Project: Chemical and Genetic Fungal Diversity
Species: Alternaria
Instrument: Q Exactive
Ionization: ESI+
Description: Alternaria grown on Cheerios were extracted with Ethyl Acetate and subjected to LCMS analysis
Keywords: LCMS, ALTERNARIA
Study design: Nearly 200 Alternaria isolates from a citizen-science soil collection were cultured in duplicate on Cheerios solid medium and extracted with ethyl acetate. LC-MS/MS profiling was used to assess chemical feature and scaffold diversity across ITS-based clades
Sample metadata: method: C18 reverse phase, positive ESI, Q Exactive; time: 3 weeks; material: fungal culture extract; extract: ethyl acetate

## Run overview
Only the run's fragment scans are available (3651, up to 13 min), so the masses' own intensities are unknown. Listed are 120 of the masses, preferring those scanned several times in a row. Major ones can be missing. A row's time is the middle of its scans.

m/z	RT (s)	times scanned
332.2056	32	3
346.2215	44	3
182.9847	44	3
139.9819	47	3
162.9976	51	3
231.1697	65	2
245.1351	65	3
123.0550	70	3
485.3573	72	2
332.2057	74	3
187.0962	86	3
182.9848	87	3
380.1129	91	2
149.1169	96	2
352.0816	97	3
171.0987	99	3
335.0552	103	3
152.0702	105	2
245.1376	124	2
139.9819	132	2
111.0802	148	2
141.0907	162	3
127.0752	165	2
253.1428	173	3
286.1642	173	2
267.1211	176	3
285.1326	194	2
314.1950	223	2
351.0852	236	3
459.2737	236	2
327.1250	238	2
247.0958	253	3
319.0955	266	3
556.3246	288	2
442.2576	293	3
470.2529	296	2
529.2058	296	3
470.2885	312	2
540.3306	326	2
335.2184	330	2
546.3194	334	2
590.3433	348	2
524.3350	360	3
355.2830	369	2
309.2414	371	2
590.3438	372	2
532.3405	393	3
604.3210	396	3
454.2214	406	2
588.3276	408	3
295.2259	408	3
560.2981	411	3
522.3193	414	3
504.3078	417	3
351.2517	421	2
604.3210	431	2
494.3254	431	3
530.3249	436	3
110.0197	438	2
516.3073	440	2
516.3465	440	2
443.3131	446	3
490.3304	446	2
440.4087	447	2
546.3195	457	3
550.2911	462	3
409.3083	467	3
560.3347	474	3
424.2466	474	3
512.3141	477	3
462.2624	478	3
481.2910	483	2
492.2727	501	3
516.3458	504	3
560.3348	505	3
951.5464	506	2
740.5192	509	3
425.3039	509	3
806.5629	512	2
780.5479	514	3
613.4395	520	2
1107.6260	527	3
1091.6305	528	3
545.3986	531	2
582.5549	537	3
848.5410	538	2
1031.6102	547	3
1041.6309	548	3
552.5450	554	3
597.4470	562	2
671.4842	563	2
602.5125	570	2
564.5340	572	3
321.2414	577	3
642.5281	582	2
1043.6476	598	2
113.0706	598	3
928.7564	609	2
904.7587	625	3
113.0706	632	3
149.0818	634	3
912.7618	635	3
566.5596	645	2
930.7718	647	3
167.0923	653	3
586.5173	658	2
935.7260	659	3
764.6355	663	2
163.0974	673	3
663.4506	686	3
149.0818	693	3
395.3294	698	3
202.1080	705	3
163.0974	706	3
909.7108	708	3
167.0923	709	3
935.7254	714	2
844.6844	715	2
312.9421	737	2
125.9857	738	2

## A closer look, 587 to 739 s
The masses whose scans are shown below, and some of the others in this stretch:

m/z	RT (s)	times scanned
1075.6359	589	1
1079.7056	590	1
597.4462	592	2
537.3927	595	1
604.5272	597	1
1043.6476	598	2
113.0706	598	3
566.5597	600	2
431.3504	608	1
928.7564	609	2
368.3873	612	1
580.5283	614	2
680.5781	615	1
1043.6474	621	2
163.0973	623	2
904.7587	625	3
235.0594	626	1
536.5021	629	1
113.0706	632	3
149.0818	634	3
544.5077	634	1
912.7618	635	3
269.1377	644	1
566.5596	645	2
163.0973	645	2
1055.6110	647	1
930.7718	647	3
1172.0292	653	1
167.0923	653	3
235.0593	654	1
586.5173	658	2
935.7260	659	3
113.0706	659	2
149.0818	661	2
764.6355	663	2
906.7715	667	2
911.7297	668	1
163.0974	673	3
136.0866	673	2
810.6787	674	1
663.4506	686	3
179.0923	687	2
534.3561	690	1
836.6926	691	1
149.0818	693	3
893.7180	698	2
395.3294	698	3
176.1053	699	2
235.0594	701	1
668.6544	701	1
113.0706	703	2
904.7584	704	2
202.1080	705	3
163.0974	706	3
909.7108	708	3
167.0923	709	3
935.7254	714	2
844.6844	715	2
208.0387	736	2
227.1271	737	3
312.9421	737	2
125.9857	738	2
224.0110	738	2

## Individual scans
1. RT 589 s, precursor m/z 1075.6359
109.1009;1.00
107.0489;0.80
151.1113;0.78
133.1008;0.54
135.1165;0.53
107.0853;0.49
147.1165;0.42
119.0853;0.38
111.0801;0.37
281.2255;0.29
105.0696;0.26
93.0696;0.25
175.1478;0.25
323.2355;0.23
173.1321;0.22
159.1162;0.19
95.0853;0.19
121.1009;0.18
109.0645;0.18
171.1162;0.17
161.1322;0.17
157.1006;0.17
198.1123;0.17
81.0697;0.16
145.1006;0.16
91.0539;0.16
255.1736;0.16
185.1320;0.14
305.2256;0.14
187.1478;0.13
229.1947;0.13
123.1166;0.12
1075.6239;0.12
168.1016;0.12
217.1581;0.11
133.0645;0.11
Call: By mass alone: 173.1321 C13H17+, 171.1162 C13H15+, 168.1016 C9H14NO2+, 161.1322 C12H17+, 159.1162 C12H15+, 157.1006 C12H13+, 151.1113 C10H15O+, 145.1006 C11H13+, 135.1165 C10H15+, 123.1166 C9H15+, 119.0853 C9H11+, 111.0801 C7H11O+, 109.1009 C8H13+, 109.0645 C7H9O+, 107.0853 C8H11+, 107.0489 C7H7O+, 105.0696 C8H9+, 95.0853 C7H11+, 93.0696 C7H9+, 91.0539 C7H7+, 81.0697 C6H9+. Often a marker: 91.0539 (benzyl or tropylium); isomers are possible.

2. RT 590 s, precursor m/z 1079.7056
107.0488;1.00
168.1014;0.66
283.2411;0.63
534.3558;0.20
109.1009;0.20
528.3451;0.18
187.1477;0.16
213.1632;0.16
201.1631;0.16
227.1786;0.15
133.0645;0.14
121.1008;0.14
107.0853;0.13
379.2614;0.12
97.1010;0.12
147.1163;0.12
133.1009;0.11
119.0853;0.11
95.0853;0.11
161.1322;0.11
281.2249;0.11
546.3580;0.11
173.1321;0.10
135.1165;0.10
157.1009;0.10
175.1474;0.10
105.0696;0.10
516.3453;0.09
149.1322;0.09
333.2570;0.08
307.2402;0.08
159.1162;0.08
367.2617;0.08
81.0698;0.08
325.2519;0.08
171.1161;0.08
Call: By mass alone: 173.1321 C13H17+, 171.1161 C13H15+, 161.1322 C12H17+, 159.1162 C12H15+, 157.1009 C12H13+, 149.1322 C11H17+, 135.1165 C10H15+, 119.0853 C9H11+, 109.1009 C8H13+, 107.0853 C8H11+, 107.0488 C7H7O+, 105.0696 C8H9+, 97.1010 C7H13+, 95.0853 C7H11+, 81.0698 C6H9+.

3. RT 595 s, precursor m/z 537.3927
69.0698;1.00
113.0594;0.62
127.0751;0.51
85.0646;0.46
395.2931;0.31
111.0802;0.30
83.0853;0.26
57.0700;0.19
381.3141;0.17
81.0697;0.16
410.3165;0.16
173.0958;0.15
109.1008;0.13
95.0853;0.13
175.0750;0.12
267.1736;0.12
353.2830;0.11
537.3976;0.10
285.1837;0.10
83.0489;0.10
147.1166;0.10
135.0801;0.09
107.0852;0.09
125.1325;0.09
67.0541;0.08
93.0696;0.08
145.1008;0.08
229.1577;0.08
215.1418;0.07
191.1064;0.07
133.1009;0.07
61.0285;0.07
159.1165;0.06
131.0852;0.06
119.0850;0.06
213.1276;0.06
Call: Ranked ion formulas (unconfirmed): C35H53O4+ 0.84. If C35H53O4+: assigned product ions: 395.2931 C27H39O2+, 381.3141 C27H41O+, 353.2830 C25H37O+, 285.1837 C19H25O2+, 267.1736 C19H23O+, 229.1577 C16H21O+, 215.1418 C15H19O+, 213.1276 C15H17O+, 191.1064 C12H15O2+, 175.0750 C11H11O2+, 173.0958 C12H13O+, 159.1165 C12H15+, 145.1008 C11H13+, 135.0801 C9H11O+, 131.0852 C10H11+, 127.0751 C7H11O2+, 125.1325 C9H17+, 119.0850 C9H11+, 113.0594 C6H9O2+, 111.0802 C7H11O+, 109.1008 C8H13+, 107.0852 C8H11+, 95.0853 C7H11+, 93.0696 C7H9+, 85.0646 C5H9O+, 83.0853 C6H11+, 83.0489 C5H7O+, 81.0697 C6H9+, 69.0698 C5H9+, 67.0541 C5H7+, 61.0285 C2H5O2+, 57.0700 C4H9+.

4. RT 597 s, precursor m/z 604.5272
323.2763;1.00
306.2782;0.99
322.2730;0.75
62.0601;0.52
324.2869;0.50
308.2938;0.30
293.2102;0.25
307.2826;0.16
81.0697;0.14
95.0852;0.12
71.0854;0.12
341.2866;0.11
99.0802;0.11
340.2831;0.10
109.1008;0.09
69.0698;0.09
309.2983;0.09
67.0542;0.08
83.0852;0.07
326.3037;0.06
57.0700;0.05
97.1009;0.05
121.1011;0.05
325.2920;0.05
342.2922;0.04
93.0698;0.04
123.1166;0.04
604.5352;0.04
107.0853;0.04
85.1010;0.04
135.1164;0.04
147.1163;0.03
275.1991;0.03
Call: Ion formula probably C38H70NO4+. Estimated probability 0.54.
Peaks:
57.0700: C4H9+
62.0601: C2H8NO+
67.0542: C5H7+
69.0698: C5H9+
71.0854: C5H11+
81.0697: C6H9+
83.0852: C6H11+
93.0698: C7H9+
95.0852: C7H11+
97.1009: C7H13+
99.0802: C6H11O+
109.1008: C8H13+
123.1166: C9H15+
293.2102: C18H29O3+
306.2782: C20H36NO+
308.2938: C20H38NO+
322.2730: C20H36NO2+
326.3037: C20H40NO2+
340.2831: C20H38NO3+
604.5352: precursor

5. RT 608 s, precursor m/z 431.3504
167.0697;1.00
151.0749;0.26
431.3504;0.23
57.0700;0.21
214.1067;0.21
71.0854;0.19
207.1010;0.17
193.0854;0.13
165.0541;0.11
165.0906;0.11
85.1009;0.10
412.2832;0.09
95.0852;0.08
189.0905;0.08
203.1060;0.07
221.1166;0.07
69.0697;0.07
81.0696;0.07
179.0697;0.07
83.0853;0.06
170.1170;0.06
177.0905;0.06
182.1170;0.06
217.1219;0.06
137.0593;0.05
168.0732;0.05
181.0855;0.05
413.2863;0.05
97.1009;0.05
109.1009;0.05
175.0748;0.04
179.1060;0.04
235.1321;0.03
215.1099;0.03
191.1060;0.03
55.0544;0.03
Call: The ion is C28H47O3+. Estimated probability 0.99. Class: Prenol lipids.
Peaks:
57.0700: C4H9+
69.0697: C5H9+
71.0854: C5H11+
81.0696: C6H9+
83.0853: C6H11+
85.1009: C6H13+
95.0852: C7H11+
97.1009: C7H13+
109.1009: C8H13+
137.0593: C8H9O2+
151.0749: C9H11O2+
165.0541: C9H9O3+
165.0906: C10H13O2+
167.0697: C9H11O3+
175.0748: C11H11O2+
177.0905: C11H13O2+
179.0697: C10H11O3+
179.1060: C11H15O2+
181.0855: C10H13O3+
189.0905: C12H13O2+
193.0854: C11H13O3+
203.1060: C13H15O2+
207.1010: C12H15O3+
217.1219: C14H17O2+
221.1166: C13H17O3+
431.3504: precursor

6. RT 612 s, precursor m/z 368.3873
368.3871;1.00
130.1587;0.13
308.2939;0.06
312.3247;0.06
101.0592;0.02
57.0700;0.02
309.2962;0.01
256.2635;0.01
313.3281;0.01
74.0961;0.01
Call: Likely formula C24H49NO ([M+H]+, ion C24H50NO+). Estimated probability 0.96. Class: Fatty Acyls.
Structure candidates for C24H49NO [M+H]+, most likely first:
N,N-dibutylhexadecanamide, CCCCCCCCCCCCCCCC(=O)N(CCCC)CCCC 0.50
other 0.50
Peaks:
57.0700: C4H9+
74.0961: C4H12N+
130.1587: C8H20N+
256.2635: C16H34NO+
312.3247: C20H42NO+ loss of C4H8
368.3871: precursor

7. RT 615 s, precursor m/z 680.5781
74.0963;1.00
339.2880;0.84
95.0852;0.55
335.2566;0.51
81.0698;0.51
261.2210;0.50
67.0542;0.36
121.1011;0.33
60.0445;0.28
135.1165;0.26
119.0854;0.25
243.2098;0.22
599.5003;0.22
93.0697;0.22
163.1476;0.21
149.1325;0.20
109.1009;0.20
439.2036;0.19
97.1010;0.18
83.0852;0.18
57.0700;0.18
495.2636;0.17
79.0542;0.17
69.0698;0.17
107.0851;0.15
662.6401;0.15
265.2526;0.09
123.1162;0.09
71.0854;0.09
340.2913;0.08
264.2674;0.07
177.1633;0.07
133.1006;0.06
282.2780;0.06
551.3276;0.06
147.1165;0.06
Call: The ion is C41H78NO6+. Estimated probability 0.92.
Peaks:
57.0700: C4H9+
67.0542: C5H7+
69.0698: C5H9+
71.0854: C5H11+
79.0542: C6H7+
81.0698: C6H9+
83.0852: C6H11+
93.0697: C7H9+
95.0852: C7H11+
97.1010: C7H13+
107.0851: C8H11+
109.1009: C8H13+
119.0854: C9H11+
123.1162: C9H15+
135.1165: C10H15+
149.1325: C11H17+
163.1476: C12H19+
177.1633: C13H21+
243.2098: C18H27+
261.2210: C18H29O+
264.2674: C18H34N+
265.2526: C18H33O+
282.2780: C18H36NO+
335.2566: C21H35O3+
339.2880: C21H39O3+
599.5003: C39H67O4+

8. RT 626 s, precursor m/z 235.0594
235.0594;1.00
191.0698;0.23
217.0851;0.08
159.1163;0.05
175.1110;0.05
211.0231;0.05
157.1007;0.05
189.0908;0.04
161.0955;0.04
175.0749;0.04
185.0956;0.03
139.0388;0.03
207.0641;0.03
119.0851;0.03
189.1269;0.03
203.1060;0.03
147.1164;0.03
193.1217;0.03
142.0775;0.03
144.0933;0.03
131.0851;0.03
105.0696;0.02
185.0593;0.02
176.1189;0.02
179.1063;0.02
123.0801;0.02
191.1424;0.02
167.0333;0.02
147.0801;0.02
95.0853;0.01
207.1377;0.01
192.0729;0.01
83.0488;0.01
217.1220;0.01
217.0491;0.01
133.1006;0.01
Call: Ion formula probably C12H11O5+.

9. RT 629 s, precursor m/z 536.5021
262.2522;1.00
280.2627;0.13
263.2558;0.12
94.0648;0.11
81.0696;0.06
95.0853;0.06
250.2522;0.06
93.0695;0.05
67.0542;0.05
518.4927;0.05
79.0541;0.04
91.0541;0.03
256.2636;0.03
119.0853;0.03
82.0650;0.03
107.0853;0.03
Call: Likely formula C34H65NO3 ([M+H]+, ion C34H66NO3+). Estimated probability 0.97.
Peaks:
67.0542: C5H7+
81.0696: C6H9+
93.0695: C7H9+
94.0648: C6H8N+
95.0853: C7H11+
250.2522: C17H32N+
262.2522: C18H32N+
280.2627: C18H34NO+
518.4927: C34H64NO2+ loss of H2O

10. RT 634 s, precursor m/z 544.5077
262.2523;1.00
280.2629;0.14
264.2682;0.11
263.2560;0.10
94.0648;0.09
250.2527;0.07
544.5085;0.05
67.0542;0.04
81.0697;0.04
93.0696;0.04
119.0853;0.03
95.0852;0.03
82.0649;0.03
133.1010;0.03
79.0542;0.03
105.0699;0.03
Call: A weak lead: Cer 36:3;O2, C36H67NO3, [M+H-H2O]+. Estimated probability 0.58.
Peaks:
67.0542: C5H7+
94.0648: C6H8N+
250.2527: C17H32N+
262.2523: C18H32N+
264.2682: C18H34N+
280.2629: C18H34NO+
544.5085: precursor

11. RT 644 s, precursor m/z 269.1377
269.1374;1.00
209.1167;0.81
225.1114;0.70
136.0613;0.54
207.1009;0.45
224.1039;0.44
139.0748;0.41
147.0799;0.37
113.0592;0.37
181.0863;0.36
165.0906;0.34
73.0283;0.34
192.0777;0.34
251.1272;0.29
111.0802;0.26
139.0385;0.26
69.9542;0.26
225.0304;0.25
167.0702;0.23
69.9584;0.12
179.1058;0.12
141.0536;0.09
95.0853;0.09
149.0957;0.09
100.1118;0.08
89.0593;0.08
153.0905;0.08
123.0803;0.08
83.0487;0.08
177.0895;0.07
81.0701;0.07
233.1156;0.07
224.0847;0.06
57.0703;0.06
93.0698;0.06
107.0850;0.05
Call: Tentatively COc1cc(C(C)=CC(C)(O)C(C)O)oc(=O)c1C or a related isomer (C14H20O5, [M+H]+). Estimated probability 0.50.
Structure candidates for C14H20O5 [M+H]+, most likely first:
COc1cc(C(C)=CC(C)(O)C(C)O)oc(=O)c1C 0.11
COc1cc(C(C)(O)C=C(C)C(C)O)oc(=O)c1C 0.04
other 0.85
Peaks:
57.0703: C4H9+
73.0283: C3H5O2+
81.0701: C6H9+
83.0487: C5H7O+
89.0593: C4H9O2+
93.0698: C7H9+
95.0853: C7H11+
107.0850: C8H11+
111.0802: C7H11O+
113.0592: C6H9O2+
123.0803: C8H11O+
139.0385: C7H7O3+
139.0748: C8H11O2+
141.0536: C7H9O3+
147.0799: C10H11O+
149.0957: C10H13O+
153.0905: C9H13O2+
165.0906: C10H13O2+
167.0702: C9H11O3+
179.1058: C11H15O2+ loss of C3H6O3
181.0863: C10H13O3+ loss of C4H8O2
192.0777: C11H12O3+•
207.1009: C12H15O3+ loss of C2H6O2
209.1167: C12H17O3+ loss of C2H4O2
224.1039: C12H16O4+•
225.1114: C12H17O4+ loss of C2H4O
233.1156: C14H17O3+ loss of 2 H2O
251.1272: C14H19O4+ loss of H2O
269.1374: precursor

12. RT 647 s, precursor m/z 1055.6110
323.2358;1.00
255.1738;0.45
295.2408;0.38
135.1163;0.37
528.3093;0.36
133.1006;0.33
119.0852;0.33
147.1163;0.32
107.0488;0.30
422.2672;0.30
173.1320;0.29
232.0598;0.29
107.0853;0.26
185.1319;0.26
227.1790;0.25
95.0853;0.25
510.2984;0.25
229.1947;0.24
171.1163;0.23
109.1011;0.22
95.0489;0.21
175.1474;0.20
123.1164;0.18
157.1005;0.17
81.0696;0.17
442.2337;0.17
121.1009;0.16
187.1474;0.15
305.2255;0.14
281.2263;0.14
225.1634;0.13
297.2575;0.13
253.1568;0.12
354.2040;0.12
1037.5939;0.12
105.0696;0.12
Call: Likely formula C34H41NO4 ([2M+H]+, ion C68H83N2O8+). This ion alone may not settle the call. Estimated probability 0.75.
Peaks:
81.0696: C6H9+
95.0489: C6H7O+
95.0853: C7H11+
105.0696: C8H9+
107.0488: C7H7O+
107.0853: C8H11+
109.1011: C8H13+
119.0852: C9H11+
123.1164: C9H15+
135.1163: C10H15+
157.1005: C12H13+
171.1163: C13H15+
173.1320: C13H17+
175.1474: C13H19+
185.1319: C14H17+
187.1474: C14H19+
225.1634: C17H21+
227.1790: C17H23+
229.1947: C17H25+
232.0598: C12H10NO4+
255.1738: C18H23O+
281.2263: C21H29+
295.2408: C22H31+
297.2575: C22H33+
305.2255: C23H29+
323.2358: C23H31O+
354.2040: C19H30O6+•
422.2672: C27H36NO3+
442.2337: C26H34O6+•
510.2984: C34H40NO3+

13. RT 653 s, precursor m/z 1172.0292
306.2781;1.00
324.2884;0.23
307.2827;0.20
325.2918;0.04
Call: Likely formula C38H67NO3 ([2M+H]+, ion C76H135N2O6+). This ion alone may not settle the call. Estimated probability 0.82.
Peaks:
306.2781: C20H36NO+
324.2884: C20H38NO2+

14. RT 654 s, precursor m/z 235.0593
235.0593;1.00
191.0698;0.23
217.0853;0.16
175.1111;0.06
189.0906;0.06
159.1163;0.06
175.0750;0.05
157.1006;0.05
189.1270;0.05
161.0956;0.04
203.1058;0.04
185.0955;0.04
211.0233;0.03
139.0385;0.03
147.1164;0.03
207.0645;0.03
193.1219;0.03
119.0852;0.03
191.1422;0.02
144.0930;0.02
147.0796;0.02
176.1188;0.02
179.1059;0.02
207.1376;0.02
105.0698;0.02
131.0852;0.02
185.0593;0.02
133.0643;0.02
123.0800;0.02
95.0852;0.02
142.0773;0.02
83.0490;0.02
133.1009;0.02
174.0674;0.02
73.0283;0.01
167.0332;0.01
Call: Ion formula probably C12H11O5+.

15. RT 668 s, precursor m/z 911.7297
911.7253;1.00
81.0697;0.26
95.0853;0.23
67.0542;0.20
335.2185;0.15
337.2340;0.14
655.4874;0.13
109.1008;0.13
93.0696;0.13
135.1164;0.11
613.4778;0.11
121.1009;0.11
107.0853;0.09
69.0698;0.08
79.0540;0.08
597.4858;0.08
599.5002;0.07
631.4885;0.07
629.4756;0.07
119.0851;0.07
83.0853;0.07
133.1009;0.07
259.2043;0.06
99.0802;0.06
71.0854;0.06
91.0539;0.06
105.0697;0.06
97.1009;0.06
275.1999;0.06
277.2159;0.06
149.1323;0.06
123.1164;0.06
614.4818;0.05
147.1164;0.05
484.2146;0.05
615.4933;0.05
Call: Ion formula probably C55H100NaO8+.
Peaks:
67.0542: C5H7+
69.0698: C5H9+
71.0854: C5H11+
79.0540: C6H7+
81.0697: C6H9+
83.0853: C6H11+
91.0539: C7H7+
93.0696: C7H9+
95.0853: C7H11+
97.1009: C7H13+
99.0802: C6H11O+
105.0697: C8H9+
107.0853: C8H11+
109.1008: C8H13+
119.0851: C9H11+
123.1164: C9H15+
135.1164: C10H15+
149.1323: C11H17+
259.2043: C18H27O+
275.1999: C18H27O2+
277.2159: C18H29O2+
335.2185: C18H32NaO4+
337.2340: C18H34NaO4+
613.4778: C37H66NaO5+
615.4933: C37H68NaO5+
631.4885: C37H68NaO6+
655.4874: C39H68NaO6+
911.7253: precursor

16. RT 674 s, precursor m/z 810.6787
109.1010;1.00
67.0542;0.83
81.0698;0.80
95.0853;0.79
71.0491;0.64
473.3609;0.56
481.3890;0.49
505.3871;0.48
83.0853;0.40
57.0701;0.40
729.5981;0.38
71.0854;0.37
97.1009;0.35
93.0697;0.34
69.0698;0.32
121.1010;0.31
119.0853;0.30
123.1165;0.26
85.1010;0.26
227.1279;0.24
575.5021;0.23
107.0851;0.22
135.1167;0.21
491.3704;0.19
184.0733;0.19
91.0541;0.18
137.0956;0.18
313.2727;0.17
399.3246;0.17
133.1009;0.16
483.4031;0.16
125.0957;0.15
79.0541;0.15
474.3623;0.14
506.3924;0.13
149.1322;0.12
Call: By mass alone: 149.1322 C11H17+, 137.0956 C9H13O+, 135.1167 C10H15+, 125.0957 C8H13O+, 123.1165 C9H15+, 119.0853 C9H11+, 109.1010 C8H13+, 107.0851 C8H11+, 97.1009 C7H13+, 95.0853 C7H11+, 93.0697 C7H9+, 91.0541 C7H7+, 85.1010 C6H13+, 83.0853 C6H11+, 81.0698 C6H9+, 79.0541 C6H7+, 71.0854 C5H11+, 71.0491 C4H7O+, 69.0698 C5H9+, 67.0542 C5H7+, 57.0701 C4H9+. Often a marker: 91.0541 (benzyl or tropylium); isomers are possible.

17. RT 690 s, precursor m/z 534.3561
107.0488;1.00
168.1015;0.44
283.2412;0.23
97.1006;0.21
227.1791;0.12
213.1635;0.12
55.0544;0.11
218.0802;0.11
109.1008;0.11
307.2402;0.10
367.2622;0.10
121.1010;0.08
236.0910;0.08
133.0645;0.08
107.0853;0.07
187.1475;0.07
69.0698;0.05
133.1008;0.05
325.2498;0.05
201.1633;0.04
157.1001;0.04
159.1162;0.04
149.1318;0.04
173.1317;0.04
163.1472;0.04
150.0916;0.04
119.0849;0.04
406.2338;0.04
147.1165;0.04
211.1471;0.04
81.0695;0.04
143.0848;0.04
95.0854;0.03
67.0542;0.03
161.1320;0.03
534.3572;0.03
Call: Ranked ion formulas (unconfirmed): C34H48NO4+ 0.89. If C34H48NO4+: assigned ions: 367.2622 C25H35O2+, 307.2402 C23H31+, 283.2412 C21H31+, 236.0910 C12H14NO4+, 227.1791 C17H23+, 218.0802 C12H12NO3+, 213.1635 C16H21+, 201.1633 C15H21+, 187.1475 C14H19+, 173.1317 C13H17+, 168.1015 C9H14NO2+, 163.1472 C12H19+, 159.1162 C12H15+, 157.1001 C12H13+, 150.0916 C9H12NO+, 149.1318 C11H17+, 133.0645 C9H9O+, 119.0849 C9H11+, 109.1008 C8H13+, 107.0853 C8H11+, 107.0488 C7H7O+, 97.1006 C7H13+, 69.0698 C5H9+, 55.0544 C4H7+.

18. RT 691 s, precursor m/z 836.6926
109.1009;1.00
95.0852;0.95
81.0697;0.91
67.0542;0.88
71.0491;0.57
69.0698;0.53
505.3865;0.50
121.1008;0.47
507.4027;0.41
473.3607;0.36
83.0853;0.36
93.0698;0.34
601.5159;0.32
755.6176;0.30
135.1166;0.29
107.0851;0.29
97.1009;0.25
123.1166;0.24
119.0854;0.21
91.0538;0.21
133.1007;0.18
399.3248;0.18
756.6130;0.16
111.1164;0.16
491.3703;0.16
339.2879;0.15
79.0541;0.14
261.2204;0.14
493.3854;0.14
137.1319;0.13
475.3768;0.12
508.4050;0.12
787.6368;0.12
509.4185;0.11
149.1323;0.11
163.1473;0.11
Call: By mass alone: 163.1473 C12H19+, 149.1323 C11H17+, 137.1319 C10H17+, 135.1166 C10H15+, 123.1166 C9H15+, 119.0854 C9H11+, 111.1164 C8H15+, 109.1009 C8H13+, 107.0851 C8H11+, 97.1009 C7H13+, 95.0852 C7H11+, 93.0698 C7H9+, 91.0538 C7H7+, 83.0853 C6H11+, 81.0697 C6H9+, 79.0541 C6H7+, 71.0491 C4H7O+, 69.0698 C5H9+, 67.0542 C5H7+. Often a marker: 91.0538 (benzyl or tropylium); isomers are possible.

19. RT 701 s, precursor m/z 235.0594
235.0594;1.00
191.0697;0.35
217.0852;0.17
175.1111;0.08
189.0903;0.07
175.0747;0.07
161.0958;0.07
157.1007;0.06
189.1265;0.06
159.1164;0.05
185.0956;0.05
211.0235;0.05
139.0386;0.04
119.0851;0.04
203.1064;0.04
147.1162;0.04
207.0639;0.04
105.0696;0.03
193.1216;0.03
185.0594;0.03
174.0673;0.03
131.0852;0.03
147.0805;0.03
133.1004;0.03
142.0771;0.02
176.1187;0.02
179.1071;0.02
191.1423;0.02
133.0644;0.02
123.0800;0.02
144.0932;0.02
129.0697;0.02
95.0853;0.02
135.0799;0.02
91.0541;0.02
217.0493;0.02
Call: Ion formula probably C12H11O5+.

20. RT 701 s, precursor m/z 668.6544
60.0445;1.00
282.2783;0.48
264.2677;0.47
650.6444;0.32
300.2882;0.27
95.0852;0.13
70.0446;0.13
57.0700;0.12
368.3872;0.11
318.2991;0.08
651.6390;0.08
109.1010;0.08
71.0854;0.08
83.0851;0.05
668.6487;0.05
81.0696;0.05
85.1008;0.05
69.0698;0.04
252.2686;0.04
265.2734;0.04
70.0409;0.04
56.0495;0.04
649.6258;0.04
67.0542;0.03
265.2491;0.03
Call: Likely the lipid Cer 42:0;O3 (C42H85NO4, [M+H]+). Estimated probability 0.72.
Peaks:
57.0700: C4H9+
60.0445: C2H6NO+
69.0698: C5H9+
71.0854: C5H11+
81.0696: C6H9+
83.0851: C6H11+
85.1008: C6H13+
95.0852: C7H11+
109.1010: C8H13+
252.2686: C17H34N+
264.2677: C18H34N+
282.2783: C18H36NO+
300.2882: C18H38NO2+
318.2991: C18H40NO3+
368.3872: C24H50NO+
650.6444: C42H84NO3+ loss of H2O
668.6487: precursor

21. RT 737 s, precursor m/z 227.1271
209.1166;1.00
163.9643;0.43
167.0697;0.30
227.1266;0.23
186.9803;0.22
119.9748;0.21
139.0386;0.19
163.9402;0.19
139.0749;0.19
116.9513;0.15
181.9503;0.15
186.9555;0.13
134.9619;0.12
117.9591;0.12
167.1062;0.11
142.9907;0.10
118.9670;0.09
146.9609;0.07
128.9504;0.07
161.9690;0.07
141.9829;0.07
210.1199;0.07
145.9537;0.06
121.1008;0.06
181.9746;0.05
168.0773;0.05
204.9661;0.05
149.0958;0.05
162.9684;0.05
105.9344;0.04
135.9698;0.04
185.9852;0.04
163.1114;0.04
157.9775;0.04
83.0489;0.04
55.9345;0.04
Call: Likely formula C12H18O4 ([M+H]+, ion C12H19O4+).

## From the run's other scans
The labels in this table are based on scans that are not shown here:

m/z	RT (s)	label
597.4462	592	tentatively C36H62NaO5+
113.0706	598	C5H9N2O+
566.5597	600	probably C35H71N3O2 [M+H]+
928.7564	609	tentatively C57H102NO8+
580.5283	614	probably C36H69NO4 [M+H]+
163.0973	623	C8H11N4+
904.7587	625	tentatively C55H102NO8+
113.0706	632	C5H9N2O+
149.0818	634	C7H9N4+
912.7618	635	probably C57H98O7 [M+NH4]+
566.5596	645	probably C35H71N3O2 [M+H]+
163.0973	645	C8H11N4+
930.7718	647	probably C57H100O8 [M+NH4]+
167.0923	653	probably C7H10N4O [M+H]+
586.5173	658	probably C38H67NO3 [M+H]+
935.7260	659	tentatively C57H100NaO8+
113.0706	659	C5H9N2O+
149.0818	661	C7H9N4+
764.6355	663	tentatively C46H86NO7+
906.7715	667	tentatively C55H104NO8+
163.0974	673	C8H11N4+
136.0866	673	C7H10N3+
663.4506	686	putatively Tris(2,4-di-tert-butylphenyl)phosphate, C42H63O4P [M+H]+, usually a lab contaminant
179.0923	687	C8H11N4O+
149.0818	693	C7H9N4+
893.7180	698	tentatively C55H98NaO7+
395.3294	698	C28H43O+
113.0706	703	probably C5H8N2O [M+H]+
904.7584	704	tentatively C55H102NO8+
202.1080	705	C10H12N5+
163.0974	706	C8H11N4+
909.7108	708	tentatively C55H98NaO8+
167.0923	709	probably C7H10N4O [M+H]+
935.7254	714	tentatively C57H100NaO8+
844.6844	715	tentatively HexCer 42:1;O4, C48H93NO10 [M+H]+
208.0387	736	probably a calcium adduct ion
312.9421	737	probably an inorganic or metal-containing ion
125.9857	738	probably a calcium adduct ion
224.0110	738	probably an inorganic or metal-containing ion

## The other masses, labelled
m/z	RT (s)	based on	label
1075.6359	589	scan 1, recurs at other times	unlabelled (perhaps background, or a peak's tail)
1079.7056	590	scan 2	unlabelled
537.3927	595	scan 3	unlabelled
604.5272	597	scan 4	tentatively C38H70NO4+
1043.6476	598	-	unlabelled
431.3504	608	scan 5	C28H47O3+
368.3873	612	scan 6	probably C24H49NO [M+H]+
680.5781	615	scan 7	C41H78NO6+
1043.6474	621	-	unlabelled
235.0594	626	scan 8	tentatively C12H11O5+
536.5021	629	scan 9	probably C34H65NO3 [M+H]+
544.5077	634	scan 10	tentatively Cer 36:3;O2, C36H67NO3 [M+H-H2O]+
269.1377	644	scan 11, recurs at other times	tentatively COc1cc(C(C)=CC(C)(O)C(C)O)oc(=O)c1C or an isomer, C14H20O5 [M+H]+ (perhaps background, or a peak's tail)
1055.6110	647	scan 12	probably C34H41NO4 [2M+H]+
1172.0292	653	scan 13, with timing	probably [2M+H]+ of the molecule that gives 586.5173 (C38H67NO3)
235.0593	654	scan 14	tentatively C12H11O5+
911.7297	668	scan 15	tentatively C55H100NaO8+
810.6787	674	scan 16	unlabelled
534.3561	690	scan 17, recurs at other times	unlabelled (perhaps background, or a peak's tail)
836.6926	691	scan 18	unlabelled
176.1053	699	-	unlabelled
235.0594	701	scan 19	tentatively C12H11O5+
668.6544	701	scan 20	likely Cer 42:0;O3, C42H85NO4 [M+H]+
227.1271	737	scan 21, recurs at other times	probably C12H18O4 [M+H]+ (perhaps background, or a peak's tail)

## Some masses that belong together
- At 658 s, 2 masses probably come from one molecule, C38H67NO3: 586.5173 [M+H]+ and 1172.0292 [2M+H]+.